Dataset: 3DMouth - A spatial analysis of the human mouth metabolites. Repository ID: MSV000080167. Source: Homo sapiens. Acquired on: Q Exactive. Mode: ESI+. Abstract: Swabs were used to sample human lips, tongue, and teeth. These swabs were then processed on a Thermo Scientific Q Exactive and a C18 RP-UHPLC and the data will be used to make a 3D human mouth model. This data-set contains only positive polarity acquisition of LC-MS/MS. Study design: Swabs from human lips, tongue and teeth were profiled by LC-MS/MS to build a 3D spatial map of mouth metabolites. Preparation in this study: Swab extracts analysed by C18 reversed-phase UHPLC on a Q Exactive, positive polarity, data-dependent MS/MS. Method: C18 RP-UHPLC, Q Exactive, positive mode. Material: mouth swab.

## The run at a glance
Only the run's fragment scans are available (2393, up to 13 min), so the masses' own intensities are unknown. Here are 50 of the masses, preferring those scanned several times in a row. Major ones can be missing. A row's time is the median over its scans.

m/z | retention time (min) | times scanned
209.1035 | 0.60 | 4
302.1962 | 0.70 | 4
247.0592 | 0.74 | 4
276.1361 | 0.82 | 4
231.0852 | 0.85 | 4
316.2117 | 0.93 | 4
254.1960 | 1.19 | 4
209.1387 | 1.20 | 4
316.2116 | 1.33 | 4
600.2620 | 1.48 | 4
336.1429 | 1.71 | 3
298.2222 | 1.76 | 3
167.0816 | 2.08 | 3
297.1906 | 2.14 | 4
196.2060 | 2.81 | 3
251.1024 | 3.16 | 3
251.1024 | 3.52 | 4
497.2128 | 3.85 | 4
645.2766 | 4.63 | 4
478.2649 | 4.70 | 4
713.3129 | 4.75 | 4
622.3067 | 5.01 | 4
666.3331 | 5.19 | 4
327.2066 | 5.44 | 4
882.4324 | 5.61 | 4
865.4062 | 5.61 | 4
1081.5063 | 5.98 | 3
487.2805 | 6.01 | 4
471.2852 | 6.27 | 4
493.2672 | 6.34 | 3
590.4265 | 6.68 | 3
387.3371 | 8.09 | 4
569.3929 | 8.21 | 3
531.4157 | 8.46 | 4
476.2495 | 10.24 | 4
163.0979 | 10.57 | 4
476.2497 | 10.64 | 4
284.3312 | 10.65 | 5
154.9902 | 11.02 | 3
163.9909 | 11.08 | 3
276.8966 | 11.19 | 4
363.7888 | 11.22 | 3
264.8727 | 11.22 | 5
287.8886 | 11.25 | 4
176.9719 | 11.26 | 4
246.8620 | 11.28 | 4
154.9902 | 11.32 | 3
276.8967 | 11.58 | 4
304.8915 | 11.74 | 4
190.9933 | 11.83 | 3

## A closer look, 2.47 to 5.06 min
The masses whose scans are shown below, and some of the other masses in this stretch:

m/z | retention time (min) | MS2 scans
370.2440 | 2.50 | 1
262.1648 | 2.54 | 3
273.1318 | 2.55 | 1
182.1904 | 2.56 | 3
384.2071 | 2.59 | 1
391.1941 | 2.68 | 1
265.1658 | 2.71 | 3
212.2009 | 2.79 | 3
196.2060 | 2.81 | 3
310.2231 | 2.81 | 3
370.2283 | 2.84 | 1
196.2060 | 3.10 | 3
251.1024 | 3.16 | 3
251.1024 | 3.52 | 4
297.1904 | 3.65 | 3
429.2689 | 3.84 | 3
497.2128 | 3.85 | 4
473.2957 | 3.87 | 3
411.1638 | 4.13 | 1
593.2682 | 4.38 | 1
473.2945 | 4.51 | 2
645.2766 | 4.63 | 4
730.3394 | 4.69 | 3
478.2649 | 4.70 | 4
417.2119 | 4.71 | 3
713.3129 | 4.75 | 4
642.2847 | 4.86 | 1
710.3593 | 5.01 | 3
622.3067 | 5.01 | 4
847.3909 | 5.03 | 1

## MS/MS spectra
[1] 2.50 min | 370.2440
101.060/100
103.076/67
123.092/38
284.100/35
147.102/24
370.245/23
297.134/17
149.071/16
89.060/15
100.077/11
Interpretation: C16H36NO8+; most likely C16H32O8 as [M+NH4]+. No structure assigned. Confidence 0.98.
Peaks: m/z 370.245 C16H36NO8+ (precursor); m/z 147.102 C7H15O3+; m/z 103.076 C5H11O2+; m/z 101.060 C5H9O2+; m/z 89.060 C4H9O2+
Possible structures for C16H32O8 [M+NH4]+ (probability): 19% CCC(=O)OCCOCCOCCOCCOCCOCCOC; 13% COCCOCCOCCOCCOCCOCCOCC1CO1; 9% COCCOCCOCCOCCOCCOCCOCCC=O; 4% COCCOCCOCCOCCOCCOCCOCC(C)=O (in silico); 55% none of these

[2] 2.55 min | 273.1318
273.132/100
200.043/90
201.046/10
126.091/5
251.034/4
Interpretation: C12H18N4NaO2+; most likely C12H18N4O2 as [M+Na]+. No structure assigned. Confidence 0.92. Likely class: Benzene and substituted derivatives. Another ion of the same compound would help confirm this.
Peaks: m/z 273.132 C12H18N4NaO2+ (precursor); m/z 200.043 C8H7N3NaO2+ (C4H11N lost); m/z 126.091 C7H12NO+ (C5H6N3NaO lost)

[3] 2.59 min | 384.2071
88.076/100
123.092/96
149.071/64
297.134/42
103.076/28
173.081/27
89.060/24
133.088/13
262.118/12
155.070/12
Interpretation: By mass alone: 89.060 C4H9O2+, 88.076 C4H10NO+. Often a marker: 89.060 (polyethylene glycol unit); isomers are possible. No formula scored well. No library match.

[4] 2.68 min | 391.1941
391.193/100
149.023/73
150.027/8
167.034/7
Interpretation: C16H32NaO9+; most likely C16H32O9 as [M+Na]+. No structure assigned. Confidence 0.91. Likely class: Carboxylic acids and derivatives. Another ion of the same compound would help confirm this.
Peaks: m/z 391.193 C16H32NaO9+ (precursor); m/z 149.023 C8H5O3+

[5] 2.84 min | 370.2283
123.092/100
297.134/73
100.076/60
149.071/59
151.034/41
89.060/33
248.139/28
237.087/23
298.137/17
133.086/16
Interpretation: C20H28N5O2+; most likely C20H27N5O2 as [M+H]+. No structure assigned. Confidence 0.87.
Peaks: m/z 297.134 C16H17N4O2+ (C4H11N lost); m/z 248.139 C13H18N3O2+ (C7H10N2 lost); m/z 149.071 C8H9N2O+; m/z 123.092 C7H11N2+; m/z 100.076 C5H10NO+

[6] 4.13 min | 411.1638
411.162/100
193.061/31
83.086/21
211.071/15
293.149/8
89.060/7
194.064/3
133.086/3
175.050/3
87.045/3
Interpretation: Ion formula C18H28NaO9+; adduct and structure open. Another ion of the same compound would help confirm this.

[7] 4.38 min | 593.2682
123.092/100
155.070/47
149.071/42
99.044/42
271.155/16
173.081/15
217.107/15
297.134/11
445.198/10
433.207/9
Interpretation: Candidate ion formulas, none certain: C24H41N4O13+, score 0.11. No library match.

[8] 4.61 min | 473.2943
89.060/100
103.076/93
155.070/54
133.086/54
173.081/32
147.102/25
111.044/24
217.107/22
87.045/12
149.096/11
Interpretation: Tentatively COCCOCCOCCOCCOCCOCCOCCOCCOCCOCCO (C21H44O11, [M+H]+). Confidence 0.53.
Peaks: m/z 217.107 C10H17O5+; m/z 149.096 C10H13O+; m/z 147.102 C7H15O3+; m/z 111.044 C6H7O2+; m/z 103.076 C5H11O2+; m/z 89.060 C4H9O2+; m/z 87.045 C4H7O2+
Possible structures for C21H44O11 [M+H]+ (probability): 53% COCCOCCOCCOCCOCCOCCOCCOCCOCCOCCO; 47% none of these

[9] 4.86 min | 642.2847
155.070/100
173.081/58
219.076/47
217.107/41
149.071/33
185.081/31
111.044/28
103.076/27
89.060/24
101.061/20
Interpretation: By mass alone: 89.060 C4H9O2+. Often a marker: 89.060 (polyethylene glycol unit); isomers are possible. Candidate ion formulas, none certain: C36H40N3O8+, score 0.30; C29H44N3O13+, score 0.18. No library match.

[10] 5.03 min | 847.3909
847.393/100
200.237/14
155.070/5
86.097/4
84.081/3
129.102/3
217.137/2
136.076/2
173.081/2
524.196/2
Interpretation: By mass alone: 86.097 C5H12N+, 84.081 C5H10N+. Often a marker: 86.097 (leucine or isoleucine immonium), 84.081 (lysine or pipecolate immonium); isomers are possible. No formula scored well. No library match.

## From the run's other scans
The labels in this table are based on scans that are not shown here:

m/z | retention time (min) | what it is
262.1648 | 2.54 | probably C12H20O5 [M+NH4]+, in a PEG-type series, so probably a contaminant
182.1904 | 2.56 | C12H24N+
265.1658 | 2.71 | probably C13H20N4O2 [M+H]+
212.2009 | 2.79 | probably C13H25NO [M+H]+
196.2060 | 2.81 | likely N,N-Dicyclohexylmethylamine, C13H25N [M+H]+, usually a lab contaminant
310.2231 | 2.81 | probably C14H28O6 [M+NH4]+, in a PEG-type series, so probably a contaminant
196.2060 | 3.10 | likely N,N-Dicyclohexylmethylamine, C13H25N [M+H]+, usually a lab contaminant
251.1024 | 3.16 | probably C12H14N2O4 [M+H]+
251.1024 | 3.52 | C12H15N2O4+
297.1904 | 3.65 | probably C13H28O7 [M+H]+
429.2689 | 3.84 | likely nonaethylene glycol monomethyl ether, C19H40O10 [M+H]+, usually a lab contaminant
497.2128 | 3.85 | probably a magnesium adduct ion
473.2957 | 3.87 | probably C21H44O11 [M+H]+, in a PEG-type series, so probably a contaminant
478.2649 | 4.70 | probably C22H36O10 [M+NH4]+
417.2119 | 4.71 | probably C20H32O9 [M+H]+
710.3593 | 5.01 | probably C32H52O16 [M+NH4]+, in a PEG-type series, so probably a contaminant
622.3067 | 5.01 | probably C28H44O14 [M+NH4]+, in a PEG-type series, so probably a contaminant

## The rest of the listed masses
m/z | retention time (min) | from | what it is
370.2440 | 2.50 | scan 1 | probably C16H32O8 [M+NH4]+
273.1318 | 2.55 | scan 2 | probably C12H18N4O2 [M+Na]+
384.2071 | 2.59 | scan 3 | unknown
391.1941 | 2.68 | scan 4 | probably C16H32O9 [M+Na]+
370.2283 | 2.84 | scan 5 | probably C20H27N5O2 [M+H]+
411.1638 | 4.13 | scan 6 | probably C18H28NaO9+
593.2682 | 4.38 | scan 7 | unknown
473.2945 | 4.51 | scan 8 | tentatively COCCOCCOCCOCCOCCOCCOCCOCCOCCOCCO, C21H44O11 [M+H]+, usually a lab contaminant
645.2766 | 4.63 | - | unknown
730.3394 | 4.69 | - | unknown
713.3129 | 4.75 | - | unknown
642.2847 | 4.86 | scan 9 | unknown
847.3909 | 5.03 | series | probably an ethoxylated polymer, in a series with steps of C2H4O